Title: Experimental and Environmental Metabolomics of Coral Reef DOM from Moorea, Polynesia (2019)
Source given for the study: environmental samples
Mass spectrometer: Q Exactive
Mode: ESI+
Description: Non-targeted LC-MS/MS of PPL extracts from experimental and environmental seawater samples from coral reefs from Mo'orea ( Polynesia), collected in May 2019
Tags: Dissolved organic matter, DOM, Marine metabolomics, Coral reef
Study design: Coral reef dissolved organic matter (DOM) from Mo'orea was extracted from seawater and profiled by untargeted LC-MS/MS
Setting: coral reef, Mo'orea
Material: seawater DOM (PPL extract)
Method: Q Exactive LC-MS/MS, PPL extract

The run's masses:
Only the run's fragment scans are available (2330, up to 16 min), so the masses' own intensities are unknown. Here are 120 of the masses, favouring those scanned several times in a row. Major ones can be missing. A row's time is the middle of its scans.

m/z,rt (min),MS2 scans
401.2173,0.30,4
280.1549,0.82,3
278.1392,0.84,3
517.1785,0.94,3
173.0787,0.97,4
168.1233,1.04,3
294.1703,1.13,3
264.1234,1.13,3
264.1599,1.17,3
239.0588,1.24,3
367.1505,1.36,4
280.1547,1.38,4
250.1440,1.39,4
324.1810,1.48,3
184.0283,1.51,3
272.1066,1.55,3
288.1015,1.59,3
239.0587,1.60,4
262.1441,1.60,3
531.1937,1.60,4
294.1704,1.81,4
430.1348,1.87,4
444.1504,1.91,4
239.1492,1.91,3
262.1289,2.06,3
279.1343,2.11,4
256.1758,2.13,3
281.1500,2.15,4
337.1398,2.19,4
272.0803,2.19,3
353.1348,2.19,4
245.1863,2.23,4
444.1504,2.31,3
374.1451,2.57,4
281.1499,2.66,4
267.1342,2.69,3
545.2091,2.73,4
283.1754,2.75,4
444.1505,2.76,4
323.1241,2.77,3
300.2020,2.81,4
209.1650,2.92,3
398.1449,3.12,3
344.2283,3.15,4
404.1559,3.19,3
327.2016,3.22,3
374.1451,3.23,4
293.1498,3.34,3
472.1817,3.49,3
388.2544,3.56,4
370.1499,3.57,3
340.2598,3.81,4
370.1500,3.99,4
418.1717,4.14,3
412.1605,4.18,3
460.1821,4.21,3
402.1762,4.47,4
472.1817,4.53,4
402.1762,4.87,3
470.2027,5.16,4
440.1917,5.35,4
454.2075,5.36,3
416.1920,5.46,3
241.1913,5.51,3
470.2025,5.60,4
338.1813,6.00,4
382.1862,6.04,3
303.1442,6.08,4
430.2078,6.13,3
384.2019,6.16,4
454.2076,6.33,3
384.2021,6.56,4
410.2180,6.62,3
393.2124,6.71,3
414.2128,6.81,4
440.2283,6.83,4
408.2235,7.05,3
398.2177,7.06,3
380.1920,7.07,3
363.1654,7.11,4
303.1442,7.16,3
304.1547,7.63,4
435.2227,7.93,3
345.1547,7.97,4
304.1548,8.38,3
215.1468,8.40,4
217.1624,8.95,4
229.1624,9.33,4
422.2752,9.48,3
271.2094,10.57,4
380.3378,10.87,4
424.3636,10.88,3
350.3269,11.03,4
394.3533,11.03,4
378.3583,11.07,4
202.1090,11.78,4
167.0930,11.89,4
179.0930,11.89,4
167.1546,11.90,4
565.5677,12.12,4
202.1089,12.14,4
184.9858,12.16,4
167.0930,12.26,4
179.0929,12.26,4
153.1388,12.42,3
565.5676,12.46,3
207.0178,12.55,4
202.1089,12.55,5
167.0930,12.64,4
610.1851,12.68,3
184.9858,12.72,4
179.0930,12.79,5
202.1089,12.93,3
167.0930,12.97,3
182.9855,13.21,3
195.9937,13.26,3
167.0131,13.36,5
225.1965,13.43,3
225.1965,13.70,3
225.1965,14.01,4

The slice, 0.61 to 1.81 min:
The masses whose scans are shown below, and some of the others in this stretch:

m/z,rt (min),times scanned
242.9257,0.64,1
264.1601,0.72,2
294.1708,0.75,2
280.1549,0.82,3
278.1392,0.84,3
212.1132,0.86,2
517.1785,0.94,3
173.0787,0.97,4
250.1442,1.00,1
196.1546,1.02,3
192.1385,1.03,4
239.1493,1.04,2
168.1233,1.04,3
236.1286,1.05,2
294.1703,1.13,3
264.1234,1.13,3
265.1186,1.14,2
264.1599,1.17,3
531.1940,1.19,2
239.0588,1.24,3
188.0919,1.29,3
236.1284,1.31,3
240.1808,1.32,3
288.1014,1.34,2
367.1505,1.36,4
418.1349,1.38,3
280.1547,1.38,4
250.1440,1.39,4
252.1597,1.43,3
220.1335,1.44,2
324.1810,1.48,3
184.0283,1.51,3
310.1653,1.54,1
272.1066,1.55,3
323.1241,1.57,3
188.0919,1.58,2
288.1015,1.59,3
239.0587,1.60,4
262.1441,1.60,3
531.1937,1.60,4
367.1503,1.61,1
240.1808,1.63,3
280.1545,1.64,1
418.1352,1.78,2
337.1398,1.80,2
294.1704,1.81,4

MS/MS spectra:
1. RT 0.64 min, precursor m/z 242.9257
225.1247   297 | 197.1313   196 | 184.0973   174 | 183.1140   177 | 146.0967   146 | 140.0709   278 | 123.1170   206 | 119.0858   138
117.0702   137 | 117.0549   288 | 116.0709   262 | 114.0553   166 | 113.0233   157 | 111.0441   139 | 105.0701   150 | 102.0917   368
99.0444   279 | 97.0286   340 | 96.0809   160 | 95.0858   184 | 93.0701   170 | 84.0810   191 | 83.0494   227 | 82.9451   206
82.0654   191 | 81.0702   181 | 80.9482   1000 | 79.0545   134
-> Formula: undetermined. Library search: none.

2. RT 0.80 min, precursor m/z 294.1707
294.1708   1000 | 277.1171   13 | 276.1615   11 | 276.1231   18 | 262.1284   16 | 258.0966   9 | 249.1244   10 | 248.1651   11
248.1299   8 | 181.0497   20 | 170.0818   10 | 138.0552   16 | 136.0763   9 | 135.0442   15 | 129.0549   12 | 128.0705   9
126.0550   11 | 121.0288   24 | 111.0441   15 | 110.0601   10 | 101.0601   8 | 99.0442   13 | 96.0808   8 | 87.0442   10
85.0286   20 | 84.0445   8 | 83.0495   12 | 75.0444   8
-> The ion is C16H24NO4+. Confidence 0.96.
Assigned peaks: 75.0444 C3H7O2+; 83.0495 C5H7O+; 84.0445 C4H6NO+; 85.0286 C4H5O2+; 87.0442 C4H7O2+; 96.0808 C6H10N+; 99.0442 C5H7O2+; 101.0601 C5H9O2+; 110.0601 C6H8NO+; 111.0441 C6H7O2+; 121.0288 C7H5O2+; 126.0550 C6H8NO2+; 128.0705 C6H10NO2+; 129.0549 C6H9O3+; 135.0442 C8H7O2+; 136.0763 C8H10NO+; 138.0552 C7H8NO2+; 170.0818 C8H12NO3+; 181.0497 C9H9O4+; 248.1651 C15H22NO2+ (CH2O2 lost); 294.1708 C16H24NO4+ (precursor)

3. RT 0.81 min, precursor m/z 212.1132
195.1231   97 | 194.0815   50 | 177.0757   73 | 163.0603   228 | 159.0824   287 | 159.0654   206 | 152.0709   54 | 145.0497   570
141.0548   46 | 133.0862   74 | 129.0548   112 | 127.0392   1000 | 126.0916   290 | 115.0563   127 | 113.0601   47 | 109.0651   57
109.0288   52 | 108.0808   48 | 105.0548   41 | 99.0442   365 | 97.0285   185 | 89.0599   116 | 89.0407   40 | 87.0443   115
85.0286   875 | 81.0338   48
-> C7H18NO6+; most likely C7H14O6 as [M+NH4]+. No structure assigned. Confidence 0.97.
Assigned peaks: 81.0338 C5H5O+; 85.0286 C4H5O2+; 87.0443 C4H7O2+; 89.0599 C4H9O2+; 97.0285 C5H5O2+; 99.0442 C5H7O2+; 105.0548 C4H9O3+; 109.0288 C6H5O2+; 113.0601 C6H9O2+; 127.0392 C6H7O3+; 129.0548 C6H9O3+; 133.0862 C6H13O3+ (CH5NO3 lost); 141.0548 C7H9O3+; 145.0497 C6H9O4+; 159.0654 C7H11O4+ (2 H2O + NH3 lost); 163.0603 C6H11O5+; 177.0757 C7H13O5+ (H2O + NH3 lost)

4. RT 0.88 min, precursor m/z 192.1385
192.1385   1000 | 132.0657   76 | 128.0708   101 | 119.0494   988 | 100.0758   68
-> The ion is C12H18NO+. Confidence 1.00. Likely class: Benzene and substituted derivatives.
Assigned peaks: 100.0758 C5H10NO+ (C7H8 lost); 119.0494 C8H7O+ (C4H11N lost); 192.1385 C12H18NO+ (precursor)

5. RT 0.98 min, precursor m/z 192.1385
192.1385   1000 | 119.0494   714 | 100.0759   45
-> The ion is C12H18NO+. Confidence 1.00. Likely class: Benzene and substituted derivatives.
Assigned peaks: 100.0759 C5H10NO+ (C7H8 lost); 119.0494 C8H7O+ (C4H11N lost); 192.1385 C12H18NO+ (precursor)

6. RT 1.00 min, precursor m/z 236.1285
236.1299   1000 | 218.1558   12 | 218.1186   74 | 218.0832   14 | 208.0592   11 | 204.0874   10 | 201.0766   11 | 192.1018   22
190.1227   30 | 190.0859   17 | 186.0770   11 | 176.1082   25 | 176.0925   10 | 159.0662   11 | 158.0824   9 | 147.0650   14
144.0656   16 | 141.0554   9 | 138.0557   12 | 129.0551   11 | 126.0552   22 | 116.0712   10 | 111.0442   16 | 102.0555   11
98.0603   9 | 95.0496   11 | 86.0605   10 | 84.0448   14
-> The ion is C13H18NO3+. Confidence 0.98.
Assigned peaks: 84.0448 C4H6NO+; 86.0605 C4H8NO+; 95.0496 C6H7O+; 98.0603 C5H8NO+; 102.0555 C4H8NO2+; 111.0442 C6H7O2+; 116.0712 C5H10NO2+; 126.0552 C6H8NO2+; 129.0551 C6H9O3+; 138.0557 C7H8NO2+ (C6H10O lost); 141.0554 C7H9O3+ (C6H9N lost); 144.0656 C6H10NO3+ (C7H8 lost); 176.1082 C11H14NO+ (C2H4O2 lost); 190.0859 C11H12NO2+ (C2H6O lost); 190.1227 C12H16NO+ (CH2O2 lost); 192.1018 C11H14NO2+ (C2H4O lost); 218.1186 C13H16NO2+ (H2O lost); 236.1299 C13H18NO3+ (precursor)
Structure candidates for C13H17NO3 [M+H]+, most likely first: Virosine B, O=C1C=C2CC3C(O)CC2(O1)C1CCCCN31: 10%; not listed: 90%

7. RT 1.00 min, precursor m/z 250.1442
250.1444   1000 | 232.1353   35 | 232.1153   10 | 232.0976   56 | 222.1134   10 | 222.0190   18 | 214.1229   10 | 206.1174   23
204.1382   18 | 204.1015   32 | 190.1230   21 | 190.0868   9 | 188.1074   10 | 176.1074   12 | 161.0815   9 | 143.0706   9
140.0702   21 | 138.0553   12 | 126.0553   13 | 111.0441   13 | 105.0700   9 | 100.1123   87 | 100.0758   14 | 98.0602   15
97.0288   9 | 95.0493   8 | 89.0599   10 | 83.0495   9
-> The ion is C14H20NO3+. Confidence 1.00.
Assigned peaks: 83.0495 C5H7O+; 95.0493 C6H7O+; 97.0288 C5H5O2+; 98.0602 C5H8NO+; 100.0758 C5H10NO+; 100.1123 C6H14N+; 105.0700 C8H9+; 111.0441 C6H7O2+; 126.0553 C6H8NO2+; 138.0553 C7H8NO2+; 140.0702 C7H10NO2+; 143.0706 C7H11O3+; 176.1074 C11H14NO+ (C3H6O2 lost); 188.1074 C12H14NO+ (C2H6O2 lost); 190.0868 C11H12NO2+ (C3H8O lost); 190.1230 C12H16NO+ (C2H4O2 lost); 204.1015 C12H14NO2+ (C2H6O lost); 204.1382 C13H18NO+ (CH2O2 lost); 206.1174 C12H16NO2+ (C2H4O lost); 214.1229 C14H16NO+ (2 H2O lost); 222.1134 C12H16NO3+ (C2H4 lost); 250.1444 C14H20NO3+ (precursor)

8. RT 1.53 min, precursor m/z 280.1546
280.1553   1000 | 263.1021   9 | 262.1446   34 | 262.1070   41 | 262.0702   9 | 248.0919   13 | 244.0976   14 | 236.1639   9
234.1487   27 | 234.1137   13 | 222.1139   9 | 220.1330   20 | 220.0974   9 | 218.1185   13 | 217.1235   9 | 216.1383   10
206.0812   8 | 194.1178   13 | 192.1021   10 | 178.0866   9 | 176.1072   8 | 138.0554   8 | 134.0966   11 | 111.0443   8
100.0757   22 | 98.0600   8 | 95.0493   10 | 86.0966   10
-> The ion is C15H22NO4+. Confidence 0.97.
Assigned peaks: 86.0966 C5H12N+; 95.0493 C6H7O+; 98.0600 C5H8NO+; 100.0757 C5H10NO+; 111.0443 C6H7O2+; 134.0966 C9H12N+; 138.0554 C7H8NO2+; 176.1072 C11H14NO+; 178.0866 C10H12NO2+; 192.1021 C11H14NO2+ (C4H8O2 lost); 194.1178 C11H16NO2+ (C4H6O2 lost); 206.0812 C11H12NO3+ (C4H10O lost); 216.1383 C14H18NO+ (CH2O2 + H2O lost); 217.1235 C14H17O2+ (CH5NO2 lost); 218.1185 C13H16NO2+ (C2H6O2 lost); 220.0974 C12H14NO3+ (C3H8O lost); 220.1330 C13H18NO2+ (C2H4O2 lost); 234.1137 C13H16NO3+ (C2H6O lost); 234.1487 C14H20NO2+ (CH2O2 lost); 236.1639 C14H22NO2+ (CO2 lost); 262.1446 C15H20NO3+ (H2O lost); 280.1553 C15H22NO4+ (precursor)

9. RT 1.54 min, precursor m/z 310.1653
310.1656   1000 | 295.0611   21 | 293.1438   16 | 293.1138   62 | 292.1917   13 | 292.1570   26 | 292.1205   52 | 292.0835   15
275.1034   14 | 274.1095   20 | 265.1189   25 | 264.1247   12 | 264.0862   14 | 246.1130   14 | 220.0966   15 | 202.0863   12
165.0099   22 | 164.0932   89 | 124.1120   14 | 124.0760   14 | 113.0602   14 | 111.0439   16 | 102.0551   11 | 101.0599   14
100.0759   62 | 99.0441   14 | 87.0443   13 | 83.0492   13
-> The ion is C16H24NO5+. This ion alone may not settle the call.

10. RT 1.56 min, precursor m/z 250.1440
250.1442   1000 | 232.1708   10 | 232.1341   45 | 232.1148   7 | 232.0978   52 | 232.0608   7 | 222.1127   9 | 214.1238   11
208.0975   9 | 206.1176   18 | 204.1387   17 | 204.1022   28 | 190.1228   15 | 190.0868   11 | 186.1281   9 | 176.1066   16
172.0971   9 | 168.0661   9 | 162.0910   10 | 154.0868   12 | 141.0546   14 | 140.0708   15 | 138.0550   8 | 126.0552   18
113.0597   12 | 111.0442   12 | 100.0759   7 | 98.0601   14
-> The ion is C14H20NO3+. Confidence 0.98.
Assigned peaks: 98.0601 C5H8NO+; 100.0759 C5H10NO+; 111.0442 C6H7O2+; 113.0597 C6H9O2+; 126.0552 C6H8NO2+; 138.0550 C7H8NO2+; 140.0708 C7H10NO2+; 141.0546 C7H9O3+; 154.0868 C8H12NO2+ (C6H8O lost); 162.0910 C10H12NO+ (C4H8O2 lost); 168.0661 C8H10NO3+ (C6H10 lost); 172.0971 C8H14NO3+ (C6H6 lost); 176.1066 C11H14NO+ (C3H6O2 lost); 186.1281 C13H16N+ (CH2O2 + H2O lost); 190.0868 C11H12NO2+ (C3H8O lost); 190.1228 C12H16NO+ (C2H4O2 lost); 204.1022 C12H14NO2+ (C2H6O lost); 204.1387 C13H18NO+ (CH2O2 lost); 206.1176 C12H16NO2+ (C2H4O lost); 208.0975 C11H14NO3+ (C3H6 lost); 214.1238 C14H16NO+ (2 H2O lost); 222.1127 C12H16NO3+ (C2H4 lost); 232.1341 C14H18NO2+ (H2O lost); 250.1442 C14H20NO3+ (precursor)

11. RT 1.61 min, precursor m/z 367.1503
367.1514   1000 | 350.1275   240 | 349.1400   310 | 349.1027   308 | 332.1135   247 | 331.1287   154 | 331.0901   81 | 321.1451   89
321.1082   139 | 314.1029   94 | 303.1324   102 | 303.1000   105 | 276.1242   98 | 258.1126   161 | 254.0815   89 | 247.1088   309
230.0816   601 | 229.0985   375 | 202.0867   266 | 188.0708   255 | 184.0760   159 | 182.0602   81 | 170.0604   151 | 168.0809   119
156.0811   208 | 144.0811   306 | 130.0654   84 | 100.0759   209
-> Tentatively Tryptophan 2-C-mannoside, NC(Cc1c(C2OC(CO)C(O)C(O)C2O)[nH]c2ccccc12)C(=O)O (C17H22N2O7, [M+H]+). Confidence 0.58.
Assigned peaks: 100.0759 C5H10NO+; 130.0654 C9H8N+; 144.0811 C10H10N+; 156.0811 C11H10N+; 168.0809 C12H10N+; 170.0604 C11H8NO+; 182.0602 C12H8NO+; 184.0760 C12H10NO+; 188.0708 C11H10NO2+; 202.0867 C12H12NO2+; 230.0816 C13H12NO3+; 247.1088 C13H15N2O3+; 254.0815 C15H12NO3+; 258.1126 C15H16NO3+; 276.1242 C15H18NO4+ (C2H5NO3 lost); 303.1324 C13H21NO7+•; 314.1029 C17H16NO5+ (2 H2O + NH3 lost); 321.1082 C15H17N2O6+ (C2H6O lost); 321.1451 C16H21N2O5+ (CH2O2 lost); 331.1287 C17H19N2O5+ (2 H2O lost); 332.1135 C17H18NO6+ (H2O + NH3 lost); 349.1400 C17H21N2O6+ (H2O lost); 367.1514 C17H23N2O7+ (precursor)
Structure candidates for C17H22N2O7 [M+H]+, most likely first: Tryptophan 2-C-mannoside, NC(Cc1c(C2OC(CO)C(O)C(O)C2O)[nH]c2ccccc12)C(=O)O: 58%; O=C(O)C1Cc2c([nH]c3ccccc23)C(C(O)C(O)C(O)C(O)CO)N1: 10%; 1-beta-D-Glucopyranosyl-L-tryptophan, NC(Cc1cn(C2OC(CO)C(O)C(O)C2O)c2ccccc12)C(=O)O: 6%; not listed: 26%

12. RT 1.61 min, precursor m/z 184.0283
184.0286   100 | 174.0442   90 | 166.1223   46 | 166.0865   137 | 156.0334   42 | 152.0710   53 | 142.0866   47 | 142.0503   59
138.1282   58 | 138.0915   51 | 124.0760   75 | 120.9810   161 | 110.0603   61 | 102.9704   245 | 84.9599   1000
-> Likely inorganic or metal-containing ion. A better scan would help confirm this. Confidence 0.78.

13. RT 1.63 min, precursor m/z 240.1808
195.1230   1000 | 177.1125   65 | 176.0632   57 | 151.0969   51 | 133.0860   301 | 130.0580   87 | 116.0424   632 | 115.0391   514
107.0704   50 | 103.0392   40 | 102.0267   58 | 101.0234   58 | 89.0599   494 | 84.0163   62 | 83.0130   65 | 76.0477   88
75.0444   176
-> C10H26NO5+; most likely C10H22O5 as [M+NH4]+. No structure assigned. Confidence 0.88.
Assigned peaks: 75.0444 C3H7O2+; 83.0130 C4H3O2+; 89.0599 C4H9O2+; 101.0234 C4H5O3+; 103.0392 C4H7O3+; 107.0704 C4H11O3+; 115.0391 C5H7O3+; 151.0969 C6H15O4+ (C4H11NO lost); 177.1125 C8H17O4+; 195.1230 C8H19O5+ (C2H7N lost)

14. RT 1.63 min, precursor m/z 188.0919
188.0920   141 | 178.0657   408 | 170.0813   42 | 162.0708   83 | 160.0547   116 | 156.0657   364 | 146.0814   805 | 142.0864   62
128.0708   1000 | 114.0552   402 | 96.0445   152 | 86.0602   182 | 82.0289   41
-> C8H14NO4+; most likely C8H13NO4 as [M+H]+. No structure assigned. A better scan would help confirm this. Confidence 0.88.
Assigned peaks: 82.0289 C4H4NO+; 86.0602 C4H8NO+; 96.0445 C5H6NO+ (C3H8O3 lost); 114.0552 C5H8NO2+ (C3H6O2 lost); 128.0708 C6H10NO2+ (C2H4O2 lost); 142.0864 C7H12NO2+ (CH2O2 lost); 146.0814 C6H12NO3+ (C2H2O lost); 156.0657 C7H10NO3+ (CH4O lost); 170.0813 C8H12NO3+ (H2O lost); 188.0920 C8H14NO4+ (precursor)

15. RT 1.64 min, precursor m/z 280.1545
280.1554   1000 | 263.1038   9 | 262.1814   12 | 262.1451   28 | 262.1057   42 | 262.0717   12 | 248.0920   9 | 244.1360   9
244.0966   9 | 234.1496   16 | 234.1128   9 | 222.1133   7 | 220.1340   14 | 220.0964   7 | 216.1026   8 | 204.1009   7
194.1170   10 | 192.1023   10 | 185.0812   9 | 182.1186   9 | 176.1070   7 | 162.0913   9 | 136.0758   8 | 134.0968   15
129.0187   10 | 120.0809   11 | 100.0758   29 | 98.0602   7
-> The ion is C15H22NO4+. Confidence 0.95.
Assigned peaks: 98.0602 C5H8NO+; 100.0758 C5H10NO+; 120.0809 C8H10N+; 129.0187 C5H5O4+; 134.0968 C9H12N+; 136.0758 C8H10NO+; 162.0913 C10H12NO+; 176.1070 C11H14NO+; 182.1186 C10H16NO2+ (C5H6O2 lost); 185.0812 C9H13O4+ (C6H9N lost); 192.1023 C11H14NO2+ (C4H8O2 lost); 194.1170 C11H16NO2+ (C4H6O2 lost); 216.1026 C13H14NO2+; 220.0964 C12H14NO3+ (C3H8O lost); 220.1340 C13H18NO2+ (C2H4O2 lost); 222.1133 C12H16NO3+ (C3H6O lost); 234.1128 C13H16NO3+ (C2H6O lost); 234.1496 C14H20NO2+ (CH2O2 lost); 262.1451 C15H20NO3+ (H2O lost); 280.1554 C15H22NO4+ (precursor)

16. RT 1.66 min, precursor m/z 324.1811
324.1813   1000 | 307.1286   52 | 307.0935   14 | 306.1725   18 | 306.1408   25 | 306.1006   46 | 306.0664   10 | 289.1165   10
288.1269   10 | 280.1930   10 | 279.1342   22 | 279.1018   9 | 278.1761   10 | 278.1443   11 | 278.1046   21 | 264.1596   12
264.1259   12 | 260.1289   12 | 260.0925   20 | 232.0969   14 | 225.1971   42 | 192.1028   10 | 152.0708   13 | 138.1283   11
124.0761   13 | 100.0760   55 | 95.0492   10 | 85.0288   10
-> Ion formula probably C17H26NO5+.

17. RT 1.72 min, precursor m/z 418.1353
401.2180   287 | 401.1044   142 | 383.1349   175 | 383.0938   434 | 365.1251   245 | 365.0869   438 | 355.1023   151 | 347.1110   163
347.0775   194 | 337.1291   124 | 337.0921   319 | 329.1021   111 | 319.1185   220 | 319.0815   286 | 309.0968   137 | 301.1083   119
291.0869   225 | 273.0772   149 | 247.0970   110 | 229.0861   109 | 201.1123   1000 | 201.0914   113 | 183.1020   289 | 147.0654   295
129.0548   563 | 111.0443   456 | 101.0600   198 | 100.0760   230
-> Ion formula probably C17H24NO11+. Confidence 0.90.
Assigned peaks: 101.0600 C5H9O2+; 111.0443 C6H7O2+; 129.0548 C6H9O3+; 147.0654 C6H11O4+; 183.1020 C10H15O3+; 201.0914 C13H13O2+; 201.1123 C10H17O4+; 229.0861 C14H13O3+; 247.0970 C14H15O4+; 291.0869 C15H15O6+; 309.0968 C15H17O7+; 319.0815 C16H15O7+; 337.0921 C16H17O8+; 347.0775 C17H15O8+; 355.1023 C16H19O9+ (CH5NO2 lost); 365.0869 C17H17O9+ (2 H2O + NH3 lost)

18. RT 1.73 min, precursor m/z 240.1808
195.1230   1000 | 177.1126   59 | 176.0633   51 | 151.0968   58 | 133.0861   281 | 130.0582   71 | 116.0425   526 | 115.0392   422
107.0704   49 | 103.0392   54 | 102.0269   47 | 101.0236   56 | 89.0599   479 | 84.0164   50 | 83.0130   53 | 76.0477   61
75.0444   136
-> C10H26NO5+; most likely C10H22O5 as [M+NH4]+. No structure assigned. Confidence 0.88.
Assigned peaks: 75.0444 C3H7O2+; 83.0130 C4H3O2+; 89.0599 C4H9O2+; 101.0236 C4H5O3+; 103.0392 C4H7O3+; 107.0704 C4H11O3+; 115.0392 C5H7O3+; 151.0968 C6H15O4+ (C4H11NO lost); 177.1126 C8H17O4+; 195.1230 C8H19O5+ (C2H7N lost)

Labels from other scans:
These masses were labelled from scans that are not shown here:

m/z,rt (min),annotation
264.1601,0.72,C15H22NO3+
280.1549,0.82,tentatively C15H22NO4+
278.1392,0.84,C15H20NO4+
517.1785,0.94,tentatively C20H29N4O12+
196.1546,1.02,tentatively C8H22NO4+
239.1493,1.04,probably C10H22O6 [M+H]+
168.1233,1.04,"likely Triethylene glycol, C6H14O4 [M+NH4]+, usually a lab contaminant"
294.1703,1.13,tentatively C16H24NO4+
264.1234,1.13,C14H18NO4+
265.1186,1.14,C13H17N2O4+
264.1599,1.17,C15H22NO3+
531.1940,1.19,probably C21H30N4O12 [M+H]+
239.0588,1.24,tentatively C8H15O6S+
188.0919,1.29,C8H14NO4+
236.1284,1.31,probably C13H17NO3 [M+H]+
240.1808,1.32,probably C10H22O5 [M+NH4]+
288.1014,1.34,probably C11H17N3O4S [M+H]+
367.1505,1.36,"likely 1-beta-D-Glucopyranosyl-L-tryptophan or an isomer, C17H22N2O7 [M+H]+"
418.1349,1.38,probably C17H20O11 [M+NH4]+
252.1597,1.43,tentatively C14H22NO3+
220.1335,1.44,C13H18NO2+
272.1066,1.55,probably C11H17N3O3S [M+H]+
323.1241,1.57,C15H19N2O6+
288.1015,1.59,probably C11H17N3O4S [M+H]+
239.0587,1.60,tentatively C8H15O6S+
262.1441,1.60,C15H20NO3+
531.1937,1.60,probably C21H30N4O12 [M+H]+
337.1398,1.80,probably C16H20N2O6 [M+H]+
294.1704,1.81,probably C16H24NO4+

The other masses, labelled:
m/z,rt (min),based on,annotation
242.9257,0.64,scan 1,unknown
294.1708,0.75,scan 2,C16H24NO4+
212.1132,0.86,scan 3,probably C7H14O6 [M+NH4]+
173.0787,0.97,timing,"probably [M+Na]+ of the molecule that gives 168.1233 (likely Triethylene glycol), usually a lab contaminant"
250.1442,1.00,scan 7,C14H20NO3+
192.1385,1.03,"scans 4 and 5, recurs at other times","C12H18NO+ (perhaps background, or a peak's tail)"
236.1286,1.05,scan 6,C13H18NO3+
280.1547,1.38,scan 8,C15H22NO4+
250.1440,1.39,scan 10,C14H20NO3+
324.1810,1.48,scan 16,tentatively C17H26NO5+
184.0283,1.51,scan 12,probably an inorganic or metal-containing ion
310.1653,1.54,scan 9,probably C16H24NO5+
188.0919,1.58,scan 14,probably C8H13NO4 [M+H]+
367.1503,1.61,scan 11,"tentatively Tryptophan 2-C-mannoside, C17H22N2O7 [M+H]+"
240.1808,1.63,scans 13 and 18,probably C10H22O5 [M+NH4]+
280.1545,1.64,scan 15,C15H22NO4+
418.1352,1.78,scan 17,tentatively C17H24NO11+

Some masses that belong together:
- At 1.04 min, 2 masses probably come from one molecule, likely Triethylene glycol (C6H14O4), usually a lab contaminant: 168.1233 [M+NH4]+ and 173.0787 [M+Na]+.